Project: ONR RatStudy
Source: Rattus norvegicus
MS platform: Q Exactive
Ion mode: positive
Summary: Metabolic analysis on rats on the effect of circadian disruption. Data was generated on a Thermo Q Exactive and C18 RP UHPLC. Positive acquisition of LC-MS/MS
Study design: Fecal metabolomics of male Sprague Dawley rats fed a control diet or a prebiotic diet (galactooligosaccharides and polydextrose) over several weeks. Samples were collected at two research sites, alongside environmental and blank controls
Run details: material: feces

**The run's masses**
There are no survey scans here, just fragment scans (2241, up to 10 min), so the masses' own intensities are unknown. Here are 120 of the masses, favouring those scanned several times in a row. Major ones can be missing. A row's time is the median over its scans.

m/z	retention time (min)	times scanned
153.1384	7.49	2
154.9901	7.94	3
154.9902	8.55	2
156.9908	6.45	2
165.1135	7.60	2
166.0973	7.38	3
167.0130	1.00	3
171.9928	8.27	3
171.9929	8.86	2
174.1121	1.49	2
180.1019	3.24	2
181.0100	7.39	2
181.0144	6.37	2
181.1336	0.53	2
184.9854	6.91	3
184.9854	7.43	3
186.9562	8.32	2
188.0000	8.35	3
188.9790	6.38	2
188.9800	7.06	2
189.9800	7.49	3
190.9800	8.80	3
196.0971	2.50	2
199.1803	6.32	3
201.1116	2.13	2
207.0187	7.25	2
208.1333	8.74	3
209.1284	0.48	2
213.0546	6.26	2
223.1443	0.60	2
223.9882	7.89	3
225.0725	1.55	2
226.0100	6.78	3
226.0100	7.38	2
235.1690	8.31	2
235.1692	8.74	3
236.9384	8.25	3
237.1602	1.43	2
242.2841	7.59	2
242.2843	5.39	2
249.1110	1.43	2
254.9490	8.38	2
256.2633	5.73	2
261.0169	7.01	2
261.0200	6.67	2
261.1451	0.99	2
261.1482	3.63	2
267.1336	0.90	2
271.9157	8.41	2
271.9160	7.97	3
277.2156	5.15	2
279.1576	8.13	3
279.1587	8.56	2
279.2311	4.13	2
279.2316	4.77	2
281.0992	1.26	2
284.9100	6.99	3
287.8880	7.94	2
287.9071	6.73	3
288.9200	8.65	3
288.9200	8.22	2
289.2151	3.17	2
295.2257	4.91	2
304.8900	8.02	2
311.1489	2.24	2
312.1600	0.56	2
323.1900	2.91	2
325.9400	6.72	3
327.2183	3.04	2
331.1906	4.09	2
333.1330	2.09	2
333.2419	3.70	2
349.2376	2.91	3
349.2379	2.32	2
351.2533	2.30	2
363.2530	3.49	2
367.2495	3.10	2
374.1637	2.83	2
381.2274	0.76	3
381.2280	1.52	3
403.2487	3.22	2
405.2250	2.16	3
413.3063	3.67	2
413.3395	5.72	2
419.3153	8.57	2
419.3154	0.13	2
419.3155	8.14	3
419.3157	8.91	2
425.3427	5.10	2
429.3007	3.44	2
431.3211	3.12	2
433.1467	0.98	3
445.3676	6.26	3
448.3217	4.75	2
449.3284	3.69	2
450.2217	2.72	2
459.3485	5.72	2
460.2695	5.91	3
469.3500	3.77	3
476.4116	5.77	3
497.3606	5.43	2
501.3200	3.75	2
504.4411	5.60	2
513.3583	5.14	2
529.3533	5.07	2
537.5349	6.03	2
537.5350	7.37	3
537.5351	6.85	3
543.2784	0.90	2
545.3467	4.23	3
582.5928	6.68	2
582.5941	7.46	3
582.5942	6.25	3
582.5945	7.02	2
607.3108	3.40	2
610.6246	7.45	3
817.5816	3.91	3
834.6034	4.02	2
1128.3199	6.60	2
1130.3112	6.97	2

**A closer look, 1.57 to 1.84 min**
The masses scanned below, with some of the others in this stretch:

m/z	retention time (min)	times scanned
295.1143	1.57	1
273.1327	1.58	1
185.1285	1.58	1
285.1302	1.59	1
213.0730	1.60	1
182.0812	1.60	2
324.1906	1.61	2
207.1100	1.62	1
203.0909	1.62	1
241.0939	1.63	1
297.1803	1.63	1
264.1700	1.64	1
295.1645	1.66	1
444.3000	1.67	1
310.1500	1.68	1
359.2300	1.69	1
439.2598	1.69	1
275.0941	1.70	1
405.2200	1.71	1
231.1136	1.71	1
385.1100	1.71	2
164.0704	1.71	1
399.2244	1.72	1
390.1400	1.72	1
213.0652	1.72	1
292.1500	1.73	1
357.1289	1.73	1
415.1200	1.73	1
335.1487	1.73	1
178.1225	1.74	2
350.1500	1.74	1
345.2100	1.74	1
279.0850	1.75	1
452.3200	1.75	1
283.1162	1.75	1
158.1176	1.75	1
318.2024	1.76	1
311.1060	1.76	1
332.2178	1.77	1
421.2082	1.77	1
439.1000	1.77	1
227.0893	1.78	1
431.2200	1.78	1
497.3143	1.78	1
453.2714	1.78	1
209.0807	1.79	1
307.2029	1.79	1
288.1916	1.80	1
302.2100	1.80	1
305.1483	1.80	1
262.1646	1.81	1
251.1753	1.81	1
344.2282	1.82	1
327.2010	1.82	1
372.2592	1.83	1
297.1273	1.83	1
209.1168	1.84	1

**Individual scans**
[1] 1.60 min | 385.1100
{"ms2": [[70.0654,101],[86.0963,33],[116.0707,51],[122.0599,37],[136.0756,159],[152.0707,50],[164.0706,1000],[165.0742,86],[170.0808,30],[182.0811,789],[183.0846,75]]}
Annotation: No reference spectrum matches. No formula scored well. Fragments with one fitting formula: 116.0707 C5H10NO2+, 70.0654 C4H8N+.

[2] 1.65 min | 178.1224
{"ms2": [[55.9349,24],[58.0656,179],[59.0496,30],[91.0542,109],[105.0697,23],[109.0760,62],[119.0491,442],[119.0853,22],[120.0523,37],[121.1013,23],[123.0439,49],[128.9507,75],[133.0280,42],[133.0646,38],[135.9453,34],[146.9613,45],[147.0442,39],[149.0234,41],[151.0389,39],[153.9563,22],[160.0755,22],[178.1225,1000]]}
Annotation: Tentatively trimethyl(phenacyl)azanium, C[N+](C)(C)CC(=O)c1ccccc1 (C11H16NO, [M]+). Confidence 0.59.
Structure candidates for C11H16NO [M]+, most likely first:
trimethyl(phenacyl)azanium, C[N+](C)(C)CC(=O)c1ccccc1: 0.59
none of these: 0.41
Fragment ions:
58.0656 C3H8N+
59.0496 C3H7O+
91.0542 C7H7+ (C4H9NO lost)
105.0697 C8H9+ (C3H7NO lost)
119.0491 C8H7O+ (C3H9N lost)
119.0853 C9H11+ (C2H5NO lost)
133.0646 C9H9O+ (C2H7N lost)
178.1225 C11H16NO+ (precursor)

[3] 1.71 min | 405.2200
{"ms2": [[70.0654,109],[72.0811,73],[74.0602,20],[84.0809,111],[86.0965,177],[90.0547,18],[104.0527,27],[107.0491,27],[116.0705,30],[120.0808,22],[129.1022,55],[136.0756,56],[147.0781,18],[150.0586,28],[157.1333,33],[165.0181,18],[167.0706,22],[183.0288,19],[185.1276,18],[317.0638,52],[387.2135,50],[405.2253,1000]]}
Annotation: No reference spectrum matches. Formula candidates: C22H33N2O3S+ 0.15. Fragments with one fitting formula: 120.0808 C8H10N+, 116.0705 C5H10NO2+, 90.0547 C3H8NO2+, 86.0965 C5H12N+, 84.0809 C5H10N+, 74.0602 C3H8NO+, 72.0811 C4H10N+, 70.0654 C4H8N+.

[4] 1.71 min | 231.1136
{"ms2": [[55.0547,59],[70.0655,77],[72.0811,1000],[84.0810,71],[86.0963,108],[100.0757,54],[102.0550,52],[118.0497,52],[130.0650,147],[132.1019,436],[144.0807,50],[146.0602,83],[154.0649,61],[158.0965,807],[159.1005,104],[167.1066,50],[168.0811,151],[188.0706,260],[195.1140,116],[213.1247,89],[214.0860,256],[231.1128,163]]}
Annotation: Tentatively Tetrahydroharman-3-carboxylic acid, CC1NC(C(=O)O)Cc2c1[nH]c1ccccc21 (C13H14N2O2, [M+H]+). Confidence 0.66. Likely class: Harmala alkaloids.
Structure candidates for C13H14N2O2 [M+H]+, most likely first:
Tetrahydroharman-3-carboxylic acid, CC1NC(C(=O)O)Cc2c1[nH]c1ccccc21: 0.66
none of these: 0.34
Fragment ions:
55.0547 C4H7+
70.0655 C4H8N+
72.0811 C4H10N+
84.0810 C5H10N+
100.0757 C5H10NO+
102.0550 C4H8NO2+
130.0650 C9H8N+
144.0807 C10H10N+ (C3H5NO2 lost)
146.0602 C9H8NO+ (C4H7NO lost)
154.0649 C11H8N+ (C2H7NO2 lost)
158.0965 C11H12N+ (C2H3NO2 lost)
168.0811 C12H10N+ (CH5NO2 lost)
188.0706 C11H10NO2+ (C2H5N lost)
214.0860 C13H12NO2+ (NH3 lost)
231.1128 C13H15N2O2+ (precursor)

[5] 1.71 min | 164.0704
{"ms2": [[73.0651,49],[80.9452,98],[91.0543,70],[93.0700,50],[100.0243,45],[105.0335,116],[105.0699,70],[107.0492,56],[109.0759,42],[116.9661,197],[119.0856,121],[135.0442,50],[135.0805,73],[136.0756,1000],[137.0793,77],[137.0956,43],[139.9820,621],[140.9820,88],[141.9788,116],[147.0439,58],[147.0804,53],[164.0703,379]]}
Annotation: Ion formula C9H10NO2+; adduct and structure open. Confidence 1.00.
Structure candidates for C9H11NO3 [M+H-H2O]+, most likely first:
Tyrosine, NC(Cc1ccc(O)cc1)C(=O)O: 0.15
none of these: 0.85
Fragment ions:
91.0543 C7H7+ (C2H3NO2 lost)
93.0700 C7H9+ (C2HNO2 lost)
105.0335 C7H5O+ (C2H5NO lost)
105.0699 C8H9+ (CHNO2 lost)
107.0492 C7H7O+ (C2H3NO lost)
135.0442 C8H7O2+ (CH3N lost)
136.0756 C8H10NO+ (CO lost)
147.0439 C9H7O2+ (NH3 lost)
164.0703 C9H10NO2+ (precursor)

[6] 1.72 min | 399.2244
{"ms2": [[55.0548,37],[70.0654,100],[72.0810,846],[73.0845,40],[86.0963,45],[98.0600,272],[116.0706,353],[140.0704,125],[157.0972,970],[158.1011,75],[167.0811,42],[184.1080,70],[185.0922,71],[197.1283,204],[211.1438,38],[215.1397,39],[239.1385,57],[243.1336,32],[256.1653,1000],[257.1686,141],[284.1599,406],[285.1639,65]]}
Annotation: C18H31N4O6+; most likely C18H30N4O6 as [M+H]+. No structure assigned. Confidence 0.84.
Fragment ions:
70.0654 C4H8N+
72.0810 C4H10N+
86.0963 C5H12N+
98.0600 C5H8NO+
116.0706 C5H10NO2+
140.0704 C7H10NO2+
157.0972 C7H13N2O2+
167.0811 C8H11N2O2+
184.1080 C8H14N3O2+
185.0922 C8H13N2O3+
197.1283 C10H17N2O2+
239.1385 C12H19N2O3+
256.1653 C12H22N3O3+
284.1599 C13H22N3O4+

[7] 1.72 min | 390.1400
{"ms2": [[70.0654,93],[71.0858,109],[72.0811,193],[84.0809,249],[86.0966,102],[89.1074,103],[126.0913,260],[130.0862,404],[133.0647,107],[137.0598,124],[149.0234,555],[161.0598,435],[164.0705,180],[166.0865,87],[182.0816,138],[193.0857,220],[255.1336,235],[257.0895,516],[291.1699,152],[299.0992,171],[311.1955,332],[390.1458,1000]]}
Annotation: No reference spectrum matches. Formula candidates: C17H20N5O6+ 0.14. Fragments with one fitting formula: 89.1074 C4H13N2+, 86.0966 C5H12N+, 84.0809 C5H10N+, 72.0811 C4H10N+, 71.0858 C5H11+, 70.0654 C4H8N+.

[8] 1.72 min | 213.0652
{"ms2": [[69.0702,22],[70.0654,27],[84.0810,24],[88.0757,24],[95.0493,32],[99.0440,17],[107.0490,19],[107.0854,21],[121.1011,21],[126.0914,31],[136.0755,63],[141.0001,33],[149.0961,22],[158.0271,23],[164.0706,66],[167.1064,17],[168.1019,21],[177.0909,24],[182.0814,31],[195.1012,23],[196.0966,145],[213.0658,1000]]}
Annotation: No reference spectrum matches. No formula scored well. Fragments with one fitting formula: 88.0757 C4H10NO+, 70.0654 C4H8N+.

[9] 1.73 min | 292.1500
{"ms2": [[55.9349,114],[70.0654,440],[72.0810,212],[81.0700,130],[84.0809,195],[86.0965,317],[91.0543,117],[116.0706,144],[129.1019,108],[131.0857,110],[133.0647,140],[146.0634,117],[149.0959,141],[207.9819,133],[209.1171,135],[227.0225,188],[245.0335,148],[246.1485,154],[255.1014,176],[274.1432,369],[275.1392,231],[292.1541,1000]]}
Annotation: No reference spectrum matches. No formula scored well. Fragments with one fitting formula: 131.0857 C10H11+, 116.0706 C5H10NO2+, 91.0543 C7H7+, 86.0965 C5H12N+, 84.0809 C5H10N+, 81.0700 C6H9+, 72.0810 C4H10N+, 70.0654 C4H8N+.

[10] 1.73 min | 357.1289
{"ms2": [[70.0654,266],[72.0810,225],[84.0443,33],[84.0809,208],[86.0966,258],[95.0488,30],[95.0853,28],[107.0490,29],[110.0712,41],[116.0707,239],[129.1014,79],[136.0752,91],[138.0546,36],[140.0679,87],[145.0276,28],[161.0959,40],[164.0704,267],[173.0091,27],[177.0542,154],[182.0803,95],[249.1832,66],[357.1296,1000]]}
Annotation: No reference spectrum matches. Formula candidates: C15H21N2O8+ 0.40. Fragments with one fitting formula: 173.0091 C6H5O6+, 116.0707 C5H10NO2+, 95.0853 C7H11+, 86.0966 C5H12N+, 84.0809 C5H10N+, 84.0443 C4H6NO+, 72.0810 C4H10N+, 70.0654 C4H8N+.

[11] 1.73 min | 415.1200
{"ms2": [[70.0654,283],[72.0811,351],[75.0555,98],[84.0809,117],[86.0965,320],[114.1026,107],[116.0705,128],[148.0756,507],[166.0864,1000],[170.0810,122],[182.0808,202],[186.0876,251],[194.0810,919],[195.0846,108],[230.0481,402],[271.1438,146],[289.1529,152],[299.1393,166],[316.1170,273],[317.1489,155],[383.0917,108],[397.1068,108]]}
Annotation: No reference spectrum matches. Formula candidates: C18H24KN4O3S+ 0.82; C14H27N2O8S2+ 0.11. The first would be C18H24N4O3S as [M+K]+. If C18H24KN4O3S+: fragment formulas: 383.0917 C17H20KN4O2S+, 289.1529 C16H21N2O3+, 271.1438 C16H19N2O2+, 194.0810 C10H12NO3+, 186.0876 C7H12N3O3+, 182.0808 C9H12NO3+, 170.0810 C8H12NO3+, 166.0864 C9H12NO2+, 148.0756 C9H10NO+, 116.0705 C5H10NO2+, 114.1026 C5H12N3+, 86.0965 C5H12N+, 84.0809 C5H10N+, 75.0555 C2H7N2O+, 72.0811 C4H10N+, 70.0654 C4H8N+.

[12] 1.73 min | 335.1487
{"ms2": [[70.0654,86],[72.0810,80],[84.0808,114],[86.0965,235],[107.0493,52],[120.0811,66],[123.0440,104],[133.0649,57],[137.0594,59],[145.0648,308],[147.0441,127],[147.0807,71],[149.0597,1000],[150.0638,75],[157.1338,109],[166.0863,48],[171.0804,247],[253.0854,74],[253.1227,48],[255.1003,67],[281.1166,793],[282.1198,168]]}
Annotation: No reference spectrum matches. No formula scored well. Mass differences fit 3 H2O to 281.1166. Fragments with one fitting formula: 157.1338 C8H17N2O+, 120.0811 C8H10N+, 86.0965 C5H12N+, 84.0808 C5H10N+, 72.0810 C4H10N+, 70.0654 C4H8N+.

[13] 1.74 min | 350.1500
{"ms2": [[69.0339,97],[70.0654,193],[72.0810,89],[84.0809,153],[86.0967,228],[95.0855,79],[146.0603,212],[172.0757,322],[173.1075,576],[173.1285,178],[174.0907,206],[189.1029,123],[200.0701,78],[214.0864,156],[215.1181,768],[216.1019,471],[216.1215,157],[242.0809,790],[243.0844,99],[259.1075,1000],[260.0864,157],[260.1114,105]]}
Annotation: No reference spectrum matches. Formula candidates: C20H20N3O3+ 0.60. The first would be C20H19N3O3 as [M+H]+. If C20H20N3O3+: assigned product ions: 259.1075 C14H15N2O3+, 242.0809 C14H12NO3+, 216.1019 C13H14NO2+, 215.1181 C13H15N2O+, 214.0864 C13H12NO2+, 200.0701 C12H10NO2+, 189.1029 C11H13N2O+, 174.0907 C11H12NO+, 173.1075 C11H13N2+, 172.0757 C11H10NO+, 146.0603 C9H8NO+, 95.0855 C7H11+, 86.0967 C5H12N+, 84.0809 C5H10N+, 72.0810 C4H10N+, 70.0654 C4H8N+, 69.0339 C4H5O+.

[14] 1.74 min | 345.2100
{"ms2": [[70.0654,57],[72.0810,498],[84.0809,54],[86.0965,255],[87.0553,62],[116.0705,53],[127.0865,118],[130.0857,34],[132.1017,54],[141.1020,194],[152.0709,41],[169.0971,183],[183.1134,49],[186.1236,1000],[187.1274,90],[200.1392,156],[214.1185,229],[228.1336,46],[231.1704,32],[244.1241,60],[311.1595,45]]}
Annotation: C15H29N4O5+; most likely C15H28N4O5 as [M+H]+. No structure assigned. Confidence 0.98.
Structure candidates for C15H28N4O5 [M+H]+, most likely first:
Asn-Val-Ile, CCC(C)C(NC(=O)C(NC(=O)C(N)CC(N)=O)C(C)C)C(=O)O: 0.11
Asn-Val-Leu, CC(C)CC(NC(=O)C(NC(=O)C(N)CC(N)=O)C(C)C)C(=O)O: 0.05
none of these: 0.84
Fragment ions:
70.0654 C4H8N+
72.0810 C4H10N+
84.0809 C5H10N+
86.0965 C5H12N+
87.0553 C3H7N2O+
116.0705 C5H10NO2+
127.0865 C6H11N2O+
132.1017 C6H14NO2+
141.1020 C7H13N2O+
152.0709 C8H10NO2+
169.0971 C8H13N2O2+
183.1134 C9H15N2O2+
186.1236 C8H16N3O2+
200.1392 C9H18N3O2+
214.1185 C9H16N3O3+
228.1336 C10H18N3O3+

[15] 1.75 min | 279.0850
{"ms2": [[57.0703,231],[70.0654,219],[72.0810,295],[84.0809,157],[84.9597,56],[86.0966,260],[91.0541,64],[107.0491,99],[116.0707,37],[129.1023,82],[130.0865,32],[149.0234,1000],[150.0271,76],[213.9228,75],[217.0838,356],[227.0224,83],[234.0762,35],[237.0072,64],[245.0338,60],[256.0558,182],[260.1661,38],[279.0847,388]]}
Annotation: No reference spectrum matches. No formula scored well. Fragments with one fitting formula: 91.0541 C7H7+, 86.0966 C5H12N+, 84.0809 C5H10N+, 72.0810 C4H10N+, 70.0654 C4H8N+, 57.0703 C4H9+.

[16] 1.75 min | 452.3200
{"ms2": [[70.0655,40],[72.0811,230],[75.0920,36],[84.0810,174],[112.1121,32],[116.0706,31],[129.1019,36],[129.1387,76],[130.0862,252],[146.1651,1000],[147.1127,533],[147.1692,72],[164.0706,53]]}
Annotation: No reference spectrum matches. No formula scored well. Fragments with one fitting formula: 147.1127 C6H15N2O2+, 146.1651 C7H20N3+, 129.1387 C7H17N2+, 84.0810 C5H10N+, 72.0811 C4H10N+.

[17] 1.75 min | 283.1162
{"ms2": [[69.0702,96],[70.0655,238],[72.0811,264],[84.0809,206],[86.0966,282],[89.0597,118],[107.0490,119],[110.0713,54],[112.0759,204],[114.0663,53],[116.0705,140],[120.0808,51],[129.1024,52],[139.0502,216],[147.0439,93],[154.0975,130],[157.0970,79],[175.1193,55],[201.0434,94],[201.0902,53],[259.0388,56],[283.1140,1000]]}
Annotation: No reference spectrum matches. No formula scored well. Fragments with one fitting formula: 139.0502 C6H7N2O2+, 120.0808 C8H10N+, 116.0705 C5H10NO2+, 112.0759 C6H10NO+, 89.0597 C4H9O2+, 86.0966 C5H12N+, 84.0809 C5H10N+, 72.0811 C4H10N+, 70.0655 C4H8N+, 69.0702 C5H9+.

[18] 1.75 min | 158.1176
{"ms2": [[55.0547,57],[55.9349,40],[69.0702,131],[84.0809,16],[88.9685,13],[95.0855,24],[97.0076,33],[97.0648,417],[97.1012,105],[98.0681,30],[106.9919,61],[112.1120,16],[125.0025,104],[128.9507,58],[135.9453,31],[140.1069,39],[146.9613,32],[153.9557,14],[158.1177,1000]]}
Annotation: Ion formula C8H16NO2+; adduct and structure open. Confidence 1.00.
Fragment ions:
55.0547 C4H7+
69.0702 C5H9+ (C3H7NO2 lost)
95.0855 C7H11+ (CH5NO2 lost)
97.0648 C6H9O+ (C2H7NO lost)
97.1012 C7H13+ (CH3NO2 lost)
140.1069 C8H14NO+ (H2O lost)
158.1177 C8H16NO2+ (precursor)

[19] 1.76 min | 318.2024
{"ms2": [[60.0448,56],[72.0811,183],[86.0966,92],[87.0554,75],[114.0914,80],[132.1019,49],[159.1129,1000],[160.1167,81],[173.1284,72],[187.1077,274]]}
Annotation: C14H28N3O5+; most likely C14H27N3O5 as [M+H]+. No structure assigned. Confidence 0.99. Likely class: Carboxylic acids and derivatives.
Structure candidates for C14H27N3O5 [M+H]+, most likely first:
Ser-Val-Leu, CC(C)CC(NC(=O)C(NC(=O)C(N)CO)C(C)C)C(=O)O: 0.15
Ser-Val-Ile, CCC(C)C(NC(=O)C(NC(=O)C(N)CO)C(C)C)C(=O)O: 0.12
none of these: 0.73
Fragment ions:
60.0448 C2H6NO+
72.0811 C4H10N+
86.0966 C5H12N+
87.0554 C3H7N2O+
114.0914 C6H12NO+
132.1019 C6H14NO2+
159.1129 C7H15N2O2+
173.1284 C8H17N2O2+
187.1077 C8H15N2O3+

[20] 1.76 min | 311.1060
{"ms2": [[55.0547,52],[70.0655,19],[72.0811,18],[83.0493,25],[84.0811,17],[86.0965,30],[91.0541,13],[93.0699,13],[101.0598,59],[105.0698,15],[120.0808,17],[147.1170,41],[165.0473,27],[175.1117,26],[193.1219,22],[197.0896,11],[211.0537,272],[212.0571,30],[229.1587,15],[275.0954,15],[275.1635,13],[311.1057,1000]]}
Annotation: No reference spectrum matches. Formula candidates: C14H19N2O4S+ 0.40. Fragments with one fitting formula: 147.1170 C11H15+, 120.0808 C8H10N+, 105.0698 C8H9+, 86.0965 C5H12N+, 84.0811 C5H10N+, 72.0811 C4H10N+, 70.0655 C4H8N+, 55.0547 C4H7+.

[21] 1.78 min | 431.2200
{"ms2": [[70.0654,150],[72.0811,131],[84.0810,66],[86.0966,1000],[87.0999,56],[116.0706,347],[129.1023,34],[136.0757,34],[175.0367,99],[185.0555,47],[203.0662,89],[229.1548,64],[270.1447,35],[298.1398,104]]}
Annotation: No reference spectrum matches. No formula scored well. Fragments with one fitting formula: 116.0706 C5H10NO2+, 86.0966 C5H12N+, 84.0810 C5H10N+, 72.0811 C4H10N+, 70.0654 C4H8N+.

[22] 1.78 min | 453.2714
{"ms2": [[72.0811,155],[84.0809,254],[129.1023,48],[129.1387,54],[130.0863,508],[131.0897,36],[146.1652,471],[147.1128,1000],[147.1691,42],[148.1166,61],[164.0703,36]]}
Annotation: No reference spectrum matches. No formula scored well. Fragments with one fitting formula: 147.1128 C6H15N2O2+, 146.1652 C7H20N3+, 129.1387 C7H17N2+, 84.0809 C5H10N+, 72.0811 C4H10N+.

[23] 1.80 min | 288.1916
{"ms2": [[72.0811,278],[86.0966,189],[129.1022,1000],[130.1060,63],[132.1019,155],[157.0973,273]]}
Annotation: C13H26N3O4+; most likely C13H25N3O4 as [M+H]+. No structure assigned. Confidence 1.00. Likely class: Carboxylic acids and derivatives.
Structure candidates for C13H25N3O4 [M+H]+, most likely first:
Gly-Val-Leu, CC(C)CC(NC(=O)C(NC(=O)CN)C(C)C)C(=O)O: 0.32
Gly-Val-Ile, CCC(C)C(NC(=O)C(NC(=O)CN)C(C)C)C(=O)O: 0.07
none of these: 0.61
Fragment ions:
72.0811 C4H10N+
86.0966 C5H12N+
129.1022 C6H13N2O+
132.1019 C6H14NO2+
157.0973 C7H13N2O2+

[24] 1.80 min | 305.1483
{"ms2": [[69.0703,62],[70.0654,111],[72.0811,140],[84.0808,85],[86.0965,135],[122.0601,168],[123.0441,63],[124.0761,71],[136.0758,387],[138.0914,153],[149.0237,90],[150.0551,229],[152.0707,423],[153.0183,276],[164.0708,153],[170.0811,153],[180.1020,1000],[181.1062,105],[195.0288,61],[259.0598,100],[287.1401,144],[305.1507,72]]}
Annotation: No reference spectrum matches. Formula candidates: C16H21N2O4+ 0.83. The first would be C16H20N2O4 as [M+H]+. If C16H21N2O4+: fragments: 287.1401 C16H19N2O3+, 180.1020 C10H14NO2+, 170.0811 C8H12NO3+, 164.0708 C9H10NO2+, 153.0183 C7H5O4+, 152.0707 C8H10NO2+, 150.0551 C8H8NO2+, 149.0237 C8H5O3+, 138.0914 C8H12NO+, 136.0758 C8H10NO+, 124.0761 C7H10NO+, 123.0441 C7H7O2+, 122.0601 C7H8NO+, 86.0965 C5H12N+, 84.0808 C5H10N+, 72.0811 C4H10N+, 70.0654 C4H8N+, 69.0703 C5H9+.

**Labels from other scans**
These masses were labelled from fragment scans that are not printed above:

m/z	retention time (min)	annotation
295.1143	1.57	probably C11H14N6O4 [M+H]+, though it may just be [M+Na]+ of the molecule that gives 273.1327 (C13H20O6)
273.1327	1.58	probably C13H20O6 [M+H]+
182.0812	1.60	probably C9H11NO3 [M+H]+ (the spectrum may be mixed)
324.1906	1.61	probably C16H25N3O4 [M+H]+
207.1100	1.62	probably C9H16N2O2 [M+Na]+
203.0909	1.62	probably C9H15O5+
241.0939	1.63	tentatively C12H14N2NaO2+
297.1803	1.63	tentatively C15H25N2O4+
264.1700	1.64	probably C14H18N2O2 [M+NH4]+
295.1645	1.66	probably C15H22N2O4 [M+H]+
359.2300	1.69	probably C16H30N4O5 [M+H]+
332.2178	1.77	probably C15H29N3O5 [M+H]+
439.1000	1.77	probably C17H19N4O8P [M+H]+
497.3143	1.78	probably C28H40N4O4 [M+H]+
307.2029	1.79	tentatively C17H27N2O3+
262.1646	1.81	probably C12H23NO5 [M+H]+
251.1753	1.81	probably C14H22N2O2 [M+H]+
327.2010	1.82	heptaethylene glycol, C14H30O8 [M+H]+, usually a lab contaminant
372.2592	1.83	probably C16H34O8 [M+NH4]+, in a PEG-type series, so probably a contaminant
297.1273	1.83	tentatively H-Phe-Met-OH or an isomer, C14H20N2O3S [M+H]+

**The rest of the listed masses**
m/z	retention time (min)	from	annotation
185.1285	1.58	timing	probably [M+H]+ of the molecule that gives 207.1100 (C9H16N2O2)
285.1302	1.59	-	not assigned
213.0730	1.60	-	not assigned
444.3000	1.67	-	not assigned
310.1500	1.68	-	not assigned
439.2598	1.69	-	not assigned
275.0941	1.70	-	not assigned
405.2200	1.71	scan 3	not assigned
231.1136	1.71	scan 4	tentatively Tetrahydroharman-3-carboxylic acid, C13H14N2O2 [M+H]+
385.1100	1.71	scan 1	not assigned
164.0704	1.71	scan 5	C9H10NO2+
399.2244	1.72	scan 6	probably C18H30N4O6 [M+H]+
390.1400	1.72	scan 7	not assigned
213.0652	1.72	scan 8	not assigned
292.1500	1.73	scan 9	not assigned
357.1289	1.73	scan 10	not assigned
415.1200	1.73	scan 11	not assigned
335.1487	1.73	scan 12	not assigned
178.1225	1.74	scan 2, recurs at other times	tentatively trimethyl(phenacyl)azanium, C11H16NO [M]+ (perhaps background, or a peak's tail)
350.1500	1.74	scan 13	not assigned
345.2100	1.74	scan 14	probably C15H28N4O5 [M+H]+
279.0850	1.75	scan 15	not assigned
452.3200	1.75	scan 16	not assigned
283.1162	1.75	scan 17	not assigned
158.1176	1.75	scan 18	C8H16NO2+
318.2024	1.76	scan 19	probably C14H27N3O5 [M+H]+
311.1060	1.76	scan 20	not assigned
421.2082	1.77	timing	probably [M+Na]+ of the molecule that gives 399.2244 (C18H30N4O6)
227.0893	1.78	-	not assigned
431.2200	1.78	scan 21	not assigned
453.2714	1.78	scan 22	not assigned
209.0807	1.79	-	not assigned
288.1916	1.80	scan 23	probably C13H25N3O4 [M+H]+
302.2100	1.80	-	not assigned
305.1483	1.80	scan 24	not assigned
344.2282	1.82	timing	probably [M+NH4]+ of the molecule that gives 327.2010 (heptaethylene glycol), usually a lab contaminant
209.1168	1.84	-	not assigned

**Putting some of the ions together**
- At 1.62 min, 2 masses probably come from one molecule, C9H16N2O2: 207.1100 [M+Na]+ and 185.1285 [M+H]+.
- At 1.72 min, 2 masses probably come from one molecule, C18H30N4O6: 399.2244 [M+H]+ and 421.2082 [M+Na]+.
- At 1.82 min, 2 masses probably come from one molecule, heptaethylene glycol (C14H30O8), usually a lab contaminant: 327.2010 [M+H]+ and 344.2282 [M+NH4]+.